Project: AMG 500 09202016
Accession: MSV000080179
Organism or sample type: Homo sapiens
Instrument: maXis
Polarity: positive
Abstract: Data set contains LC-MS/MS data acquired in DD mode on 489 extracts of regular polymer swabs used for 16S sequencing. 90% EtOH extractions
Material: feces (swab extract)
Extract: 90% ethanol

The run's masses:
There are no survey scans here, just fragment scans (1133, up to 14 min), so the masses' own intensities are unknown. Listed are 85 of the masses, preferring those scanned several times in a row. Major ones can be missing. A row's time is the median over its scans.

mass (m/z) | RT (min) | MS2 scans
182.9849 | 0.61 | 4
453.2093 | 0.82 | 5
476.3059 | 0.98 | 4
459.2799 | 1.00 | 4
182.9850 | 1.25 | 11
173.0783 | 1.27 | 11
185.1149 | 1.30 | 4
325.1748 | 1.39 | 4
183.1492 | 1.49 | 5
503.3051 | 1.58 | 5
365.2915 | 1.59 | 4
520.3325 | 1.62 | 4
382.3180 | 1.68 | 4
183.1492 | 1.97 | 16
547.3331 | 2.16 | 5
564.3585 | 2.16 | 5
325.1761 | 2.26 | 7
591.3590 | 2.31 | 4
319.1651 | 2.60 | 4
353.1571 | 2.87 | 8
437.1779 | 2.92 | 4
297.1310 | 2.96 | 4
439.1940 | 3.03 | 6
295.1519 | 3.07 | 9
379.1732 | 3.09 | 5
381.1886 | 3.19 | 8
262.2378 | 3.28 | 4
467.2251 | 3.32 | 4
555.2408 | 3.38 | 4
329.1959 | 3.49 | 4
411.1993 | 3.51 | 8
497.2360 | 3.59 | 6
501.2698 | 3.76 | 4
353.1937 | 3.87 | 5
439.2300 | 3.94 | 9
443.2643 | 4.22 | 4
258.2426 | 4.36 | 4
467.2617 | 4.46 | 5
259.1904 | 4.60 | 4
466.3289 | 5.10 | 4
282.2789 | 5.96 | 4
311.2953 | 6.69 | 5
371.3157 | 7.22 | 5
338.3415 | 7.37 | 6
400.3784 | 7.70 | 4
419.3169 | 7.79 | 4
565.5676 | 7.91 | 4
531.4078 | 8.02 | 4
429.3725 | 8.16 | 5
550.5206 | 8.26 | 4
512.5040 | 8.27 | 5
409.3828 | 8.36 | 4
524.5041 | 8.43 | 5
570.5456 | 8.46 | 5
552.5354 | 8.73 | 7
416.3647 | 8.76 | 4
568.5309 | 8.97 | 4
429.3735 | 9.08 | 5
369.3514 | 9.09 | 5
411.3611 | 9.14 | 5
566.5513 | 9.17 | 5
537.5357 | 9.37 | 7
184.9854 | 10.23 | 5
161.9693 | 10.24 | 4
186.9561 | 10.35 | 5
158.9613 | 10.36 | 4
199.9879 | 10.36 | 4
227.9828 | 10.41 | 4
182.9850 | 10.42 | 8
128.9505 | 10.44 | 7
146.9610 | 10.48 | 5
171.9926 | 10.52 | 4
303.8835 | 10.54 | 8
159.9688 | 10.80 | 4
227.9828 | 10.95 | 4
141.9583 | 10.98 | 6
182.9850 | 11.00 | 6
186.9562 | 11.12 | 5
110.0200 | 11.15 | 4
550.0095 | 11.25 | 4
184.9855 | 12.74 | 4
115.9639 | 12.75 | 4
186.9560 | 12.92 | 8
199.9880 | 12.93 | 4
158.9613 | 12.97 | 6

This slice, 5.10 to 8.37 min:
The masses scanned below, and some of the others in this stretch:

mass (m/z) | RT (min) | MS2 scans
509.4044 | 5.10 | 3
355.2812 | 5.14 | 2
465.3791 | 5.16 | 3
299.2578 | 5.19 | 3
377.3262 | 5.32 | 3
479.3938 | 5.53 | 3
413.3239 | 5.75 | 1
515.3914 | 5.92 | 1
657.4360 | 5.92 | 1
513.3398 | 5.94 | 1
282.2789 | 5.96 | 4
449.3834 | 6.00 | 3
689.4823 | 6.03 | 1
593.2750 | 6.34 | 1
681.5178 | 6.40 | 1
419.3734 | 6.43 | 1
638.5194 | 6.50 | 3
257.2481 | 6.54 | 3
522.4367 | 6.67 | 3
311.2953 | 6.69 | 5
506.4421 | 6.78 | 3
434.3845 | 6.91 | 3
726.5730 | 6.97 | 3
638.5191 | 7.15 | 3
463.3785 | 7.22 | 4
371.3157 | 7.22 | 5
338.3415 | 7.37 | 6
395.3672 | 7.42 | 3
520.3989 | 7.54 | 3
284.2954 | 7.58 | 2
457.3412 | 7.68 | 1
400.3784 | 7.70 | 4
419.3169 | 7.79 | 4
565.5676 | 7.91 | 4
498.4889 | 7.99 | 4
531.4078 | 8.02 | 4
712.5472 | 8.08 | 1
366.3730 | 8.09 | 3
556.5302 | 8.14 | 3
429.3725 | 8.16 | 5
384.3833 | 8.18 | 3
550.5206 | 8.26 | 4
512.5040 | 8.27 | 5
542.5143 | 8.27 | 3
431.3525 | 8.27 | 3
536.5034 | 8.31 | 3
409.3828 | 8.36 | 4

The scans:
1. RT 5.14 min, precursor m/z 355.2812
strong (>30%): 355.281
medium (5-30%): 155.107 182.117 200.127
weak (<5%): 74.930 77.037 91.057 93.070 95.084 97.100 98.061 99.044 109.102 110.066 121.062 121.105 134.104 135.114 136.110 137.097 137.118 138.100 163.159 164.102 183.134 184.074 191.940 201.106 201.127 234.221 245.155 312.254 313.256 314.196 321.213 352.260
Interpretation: Ion formula C19H40NaO4+; adduct and structure open. This ion alone may not settle the call.

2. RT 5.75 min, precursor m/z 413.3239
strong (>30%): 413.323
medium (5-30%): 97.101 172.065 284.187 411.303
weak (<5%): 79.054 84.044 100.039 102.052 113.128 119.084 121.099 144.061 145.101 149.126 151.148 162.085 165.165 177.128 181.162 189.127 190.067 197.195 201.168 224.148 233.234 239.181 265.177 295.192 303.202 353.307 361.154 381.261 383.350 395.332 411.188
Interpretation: Ion formula C22H46NaO5+; adduct and structure open. This ion alone may not settle the call.

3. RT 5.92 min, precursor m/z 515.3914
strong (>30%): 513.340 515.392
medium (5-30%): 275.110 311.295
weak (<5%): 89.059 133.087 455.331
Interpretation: Ion formula C27H56NaO7+; adduct and structure open. This ion alone may not settle the call. Some main peaks are unassigned, so the spectrum may be mixed.

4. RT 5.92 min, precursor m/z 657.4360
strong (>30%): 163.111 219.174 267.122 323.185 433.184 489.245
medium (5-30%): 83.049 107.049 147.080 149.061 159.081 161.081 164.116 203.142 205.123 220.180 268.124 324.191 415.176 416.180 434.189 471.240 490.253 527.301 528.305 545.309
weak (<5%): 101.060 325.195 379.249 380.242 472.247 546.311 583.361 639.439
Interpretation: [M+H]+ of C39H60O8; best candidate, uncertain: CC(C)(C)c1cc(CCC(=O)OCC(CO)(CO)COC(=O)CCc2cc(C(C)(C)C)c(O)c(C(C)(C)C)c2)cc(C(C)(C)C)c1O. (p = 0.63). Class: Benzene and substituted derivatives.
Assigned peaks: 83.049 C5H7O+; 107.049 C7H7O+; 147.080 C10H11O+; 159.081 C11H11O+; 161.081 C7H13O4+; 163.111 C11H15O+; 203.142 C14H19O+; 219.174 C15H23O+; 267.122 C14H19O5+; 323.185 C18H27O5+; 415.176 C23H27O7+; 433.184 C23H29O8+; 489.245 C27H37O8+ loss of C12H24; 527.301 C31H43O7+ loss of C8H18O; 545.309 C31H45O8+ loss of C8H16
Structure candidates for C39H60O8 [M+H]+, most likely first: CC(C)(C)c1cc(CCC(=O)OCC(CO)(CO)COC(=O)CCc2cc(C(C)(C)C)c(O)c(C(C)(C)C)c2)cc(C(C)(C)C)c1O 63%; CC(C)(C)c1cc(CCC(=O)OCC(C)(COC(=O)CCc2cc(C(C)(C)C)c(O)c(C(C)(C)C)c2)C(O)O)cc(C(C)(C)C)c1O 7%; not listed 30%

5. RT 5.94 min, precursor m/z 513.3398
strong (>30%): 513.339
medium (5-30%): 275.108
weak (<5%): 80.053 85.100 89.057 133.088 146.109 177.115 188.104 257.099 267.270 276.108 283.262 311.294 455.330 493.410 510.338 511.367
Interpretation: Tentatively CCCCCCCCCCCCCCCC(=O)OCCOCCOCCOCCOCC(=O)O or a related isomer (C26H50O8, [M+Na]+). This scan alone may not settle the call. (p = 0.69).
Assigned peaks: 257.099 C10H18NaO6+; 275.108 C10H20NaO7+; 283.262 C18H35O2+; 311.294 C20H39O2+; 513.339 C26H50NaO8+ (precursor)

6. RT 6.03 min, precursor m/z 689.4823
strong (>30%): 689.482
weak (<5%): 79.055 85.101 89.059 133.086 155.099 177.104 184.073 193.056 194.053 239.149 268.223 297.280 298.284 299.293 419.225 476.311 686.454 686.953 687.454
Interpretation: Low-mass fragments fit 133.086 C6H13O3+, 89.059 C4H9O2+, 85.101 C6H13+, 79.055 C6H7+.

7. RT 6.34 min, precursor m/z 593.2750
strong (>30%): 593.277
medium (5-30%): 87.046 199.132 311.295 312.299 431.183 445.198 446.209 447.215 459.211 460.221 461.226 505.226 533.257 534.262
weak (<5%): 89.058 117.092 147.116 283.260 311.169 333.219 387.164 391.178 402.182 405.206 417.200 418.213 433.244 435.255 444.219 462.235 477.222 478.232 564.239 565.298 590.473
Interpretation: Best ion formula, uncertain: C35H37N4O5+. (p = 0.80).
Assigned peaks: 147.116 C11H15+; 199.132 C11H19O3+; 311.169 C14H23N4O4+; 387.164 C19H23N4O5+; 431.183 C27H27O5+ loss of C8H10N4; 445.198 C28H29O5+ loss of C7H8N4; 460.221 C27H30N3O4+ loss of C8H7NO; 462.235 C27H32N3O4+ loss of C8H5NO; 478.232 C27H32N3O5+ loss of C8H5N; 505.226 C31H29N4O3+ loss of C4H8O2; 533.257 C33H33N4O3+ loss of C2H4O2; 564.239 C33H32N4O5+•; 593.277 C35H37N4O5+ (precursor)

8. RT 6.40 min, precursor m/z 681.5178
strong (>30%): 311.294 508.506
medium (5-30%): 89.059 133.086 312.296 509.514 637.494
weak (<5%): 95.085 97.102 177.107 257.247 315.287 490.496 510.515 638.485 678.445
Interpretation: C36H73O11+; most likely C36H72O11 as [M+H]+. No structure assigned. (p = 0.87). Class: Fatty Acyls. This scan alone may not settle the call.
Assigned peaks: 89.059 C4H9O2+; 133.086 C6H13O3+; 311.294 C20H39O2+
Structure candidates for C36H72O11 [M+H]+, most likely first: CCCCCCCCCCCCCCCCCC(=O)OCCOCCOCCOCCOCCOCCOCCOCCOCCO 43%; not listed 57%

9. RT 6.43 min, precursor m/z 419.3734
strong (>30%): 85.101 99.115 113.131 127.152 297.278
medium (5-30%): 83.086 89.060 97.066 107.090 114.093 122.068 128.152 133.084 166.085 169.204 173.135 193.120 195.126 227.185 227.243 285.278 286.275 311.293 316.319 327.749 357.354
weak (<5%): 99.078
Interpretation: Low-mass fragments fit 113.131 C8H17+, 89.060 C4H9O2+, 85.101 C6H13+, 83.086 C6H11+.

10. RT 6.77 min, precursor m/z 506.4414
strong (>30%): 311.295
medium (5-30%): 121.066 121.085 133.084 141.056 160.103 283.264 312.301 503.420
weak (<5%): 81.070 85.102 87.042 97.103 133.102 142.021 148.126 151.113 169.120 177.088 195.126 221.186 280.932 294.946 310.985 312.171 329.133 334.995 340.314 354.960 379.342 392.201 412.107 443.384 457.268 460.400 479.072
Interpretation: Low-mass fragments fit 121.085 C5H13O3+, 121.066 C8H9O+.

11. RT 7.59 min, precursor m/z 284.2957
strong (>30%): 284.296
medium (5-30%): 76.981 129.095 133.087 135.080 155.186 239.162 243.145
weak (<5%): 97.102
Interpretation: Best ion formula, uncertain: C18H38NO+.

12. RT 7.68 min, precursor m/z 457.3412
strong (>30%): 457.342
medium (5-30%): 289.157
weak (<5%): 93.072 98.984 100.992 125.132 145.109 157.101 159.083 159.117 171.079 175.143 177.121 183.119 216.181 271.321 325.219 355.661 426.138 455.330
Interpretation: Best ion formula, uncertain: C24H51NaO4P+. This ion alone may not settle the call.

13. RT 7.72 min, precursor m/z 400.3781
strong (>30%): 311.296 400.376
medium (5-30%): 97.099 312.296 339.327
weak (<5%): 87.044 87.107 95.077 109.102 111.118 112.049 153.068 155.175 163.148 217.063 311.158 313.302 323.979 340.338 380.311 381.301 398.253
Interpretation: Best ion formula, uncertain: C24H50NO3+. This scan alone may not settle the call.

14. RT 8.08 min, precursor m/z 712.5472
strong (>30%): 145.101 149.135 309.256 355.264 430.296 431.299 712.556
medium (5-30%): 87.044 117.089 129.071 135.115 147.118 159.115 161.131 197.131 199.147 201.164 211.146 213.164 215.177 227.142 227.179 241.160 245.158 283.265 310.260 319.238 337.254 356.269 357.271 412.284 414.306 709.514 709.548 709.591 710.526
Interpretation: C44H74NO6+; most likely C44H73NO6 as [M+H]+. No structure assigned. (p = 0.89). Class: Steroids and steroid derivatives.
Assigned peaks: 87.044 C4H7O2+; 145.101 C11H13+; 197.131 C15H17+; 199.147 C15H19+; 201.164 C15H21+; 213.164 C16H21+; 227.142 C16H19O+; 227.179 C17H23+; 241.160 C17H21O+; 309.256 C23H33+; 337.254 C24H33O+; 355.264 C24H35O2+; 412.284 C26H38NO3+; 430.296 C26H40NO4+; 712.556 C44H74NO6+ (precursor)
Structure candidates for C44H73NO6 [M+H]+, most likely first: CCCCCCCCC=CCCCCCCCC(=O)OC1CCC2(C)C(CCC3C2CC(=O)C2(C)C(C(C)CCC(=O)NCC(=O)O)CCC32)C1 (in silico) 16%; not listed 84%

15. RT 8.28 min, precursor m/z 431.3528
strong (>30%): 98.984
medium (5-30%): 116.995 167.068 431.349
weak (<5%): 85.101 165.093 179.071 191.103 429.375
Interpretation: Best ion formula, uncertain: C28H47O3+. This scan alone may not settle the call. Some main peaks are unassigned, so the spectrum may be mixed.

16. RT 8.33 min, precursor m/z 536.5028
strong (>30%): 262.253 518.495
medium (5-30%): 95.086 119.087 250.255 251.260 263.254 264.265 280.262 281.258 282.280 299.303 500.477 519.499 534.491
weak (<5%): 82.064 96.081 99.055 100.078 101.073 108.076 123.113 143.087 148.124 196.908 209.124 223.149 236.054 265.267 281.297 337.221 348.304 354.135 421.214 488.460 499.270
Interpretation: C34H66NO3+; most likely C34H65NO3 as [M+H]+. No structure assigned. (p = 0.90). Class: Sphingolipids.
Assigned peaks: 262.253 C18H32N+; 280.262 C18H34NO+; 282.280 C18H36NO+; 518.495 C34H64NO2+ loss of H2O

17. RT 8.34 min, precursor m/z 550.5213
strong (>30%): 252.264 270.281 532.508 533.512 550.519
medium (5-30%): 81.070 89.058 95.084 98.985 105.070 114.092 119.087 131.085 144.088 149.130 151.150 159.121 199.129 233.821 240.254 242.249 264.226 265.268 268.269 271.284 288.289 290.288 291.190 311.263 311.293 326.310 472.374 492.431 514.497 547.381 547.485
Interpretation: Likely the lipid Cer 35:2;O2 (C35H67NO3, [M+H]+). (p = 0.75).
Assigned peaks: 81.070 C6H9+; 105.070 C8H9+; 114.092 C6H12NO+; 131.085 C10H11+; 288.289 C17H38NO2+; 311.293 C20H39O2+; 514.497 C35H64NO+ loss of 2 H2O; 532.508 C35H66NO2+ loss of H2O; 550.519 C35H68NO3+ (precursor)

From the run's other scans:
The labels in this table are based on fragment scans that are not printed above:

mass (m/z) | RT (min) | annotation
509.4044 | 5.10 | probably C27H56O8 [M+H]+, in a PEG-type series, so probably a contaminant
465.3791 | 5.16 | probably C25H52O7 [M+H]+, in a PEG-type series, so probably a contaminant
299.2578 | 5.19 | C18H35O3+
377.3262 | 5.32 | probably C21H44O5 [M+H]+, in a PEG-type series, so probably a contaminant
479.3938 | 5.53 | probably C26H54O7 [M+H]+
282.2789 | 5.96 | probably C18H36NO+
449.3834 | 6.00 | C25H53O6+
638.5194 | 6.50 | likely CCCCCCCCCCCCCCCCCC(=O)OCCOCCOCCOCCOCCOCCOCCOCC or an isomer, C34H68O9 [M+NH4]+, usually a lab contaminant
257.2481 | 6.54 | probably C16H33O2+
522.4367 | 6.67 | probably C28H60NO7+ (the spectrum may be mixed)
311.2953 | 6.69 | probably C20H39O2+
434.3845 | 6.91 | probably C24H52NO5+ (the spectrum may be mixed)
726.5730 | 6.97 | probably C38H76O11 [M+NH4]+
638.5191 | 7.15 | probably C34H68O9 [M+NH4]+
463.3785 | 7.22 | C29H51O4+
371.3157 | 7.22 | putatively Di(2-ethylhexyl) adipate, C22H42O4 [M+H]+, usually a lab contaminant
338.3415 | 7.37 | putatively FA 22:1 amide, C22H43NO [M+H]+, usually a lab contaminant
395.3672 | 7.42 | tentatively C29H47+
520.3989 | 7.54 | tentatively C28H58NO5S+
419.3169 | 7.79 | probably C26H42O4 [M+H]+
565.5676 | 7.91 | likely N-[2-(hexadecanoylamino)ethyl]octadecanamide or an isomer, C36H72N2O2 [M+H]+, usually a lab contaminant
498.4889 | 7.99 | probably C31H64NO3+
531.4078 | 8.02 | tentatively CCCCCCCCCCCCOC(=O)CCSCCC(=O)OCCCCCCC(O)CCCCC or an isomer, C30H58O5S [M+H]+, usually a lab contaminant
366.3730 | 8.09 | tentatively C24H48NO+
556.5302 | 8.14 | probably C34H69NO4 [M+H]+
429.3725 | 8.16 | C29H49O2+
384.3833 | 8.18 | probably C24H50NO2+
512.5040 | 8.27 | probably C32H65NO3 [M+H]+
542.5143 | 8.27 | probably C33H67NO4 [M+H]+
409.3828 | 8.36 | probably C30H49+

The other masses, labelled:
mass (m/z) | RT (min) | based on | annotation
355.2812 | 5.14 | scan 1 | probably C19H40NaO4+
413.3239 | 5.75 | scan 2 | probably C22H46NaO5+
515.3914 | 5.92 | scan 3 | probably C27H56NaO7+ (the spectrum may be mixed)
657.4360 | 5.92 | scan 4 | tentatively CC(C)(C)c1cc(CCC(=O)OCC(CO)(CO)COC(=O)CCc2cc(C(C)(C)C)c(O)c(C(C)(C)C)c2)cc(C(C)(C)C)c1O, C39H60O8 [M+H]+, usually a lab contaminant
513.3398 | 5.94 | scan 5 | tentatively CCCCCCCCCCCCCCCC(=O)OCCOCCOCCOCCOCC(=O)O or an isomer, C26H50O8 [M+Na]+, usually a lab contaminant
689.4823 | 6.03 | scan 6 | unlabelled
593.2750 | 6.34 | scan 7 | tentatively C35H37N4O5+
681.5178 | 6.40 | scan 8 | probably C36H72O11 [M+H]+
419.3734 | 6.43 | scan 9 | unlabelled
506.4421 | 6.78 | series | probably an ethoxylated polymer, one of a series with steps of C2H4O
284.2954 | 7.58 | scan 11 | tentatively C18H38NO+
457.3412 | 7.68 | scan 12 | tentatively C24H51NaO4P+
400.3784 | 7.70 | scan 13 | tentatively C24H50NO3+
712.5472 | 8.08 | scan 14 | probably C44H73NO6 [M+H]+
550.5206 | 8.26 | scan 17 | likely Cer 35:2;O2, C35H67NO3 [M+H]+
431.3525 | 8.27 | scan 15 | tentatively C28H47O3+ (the spectrum may be mixed)
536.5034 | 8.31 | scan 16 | probably C34H65NO3 [M+H]+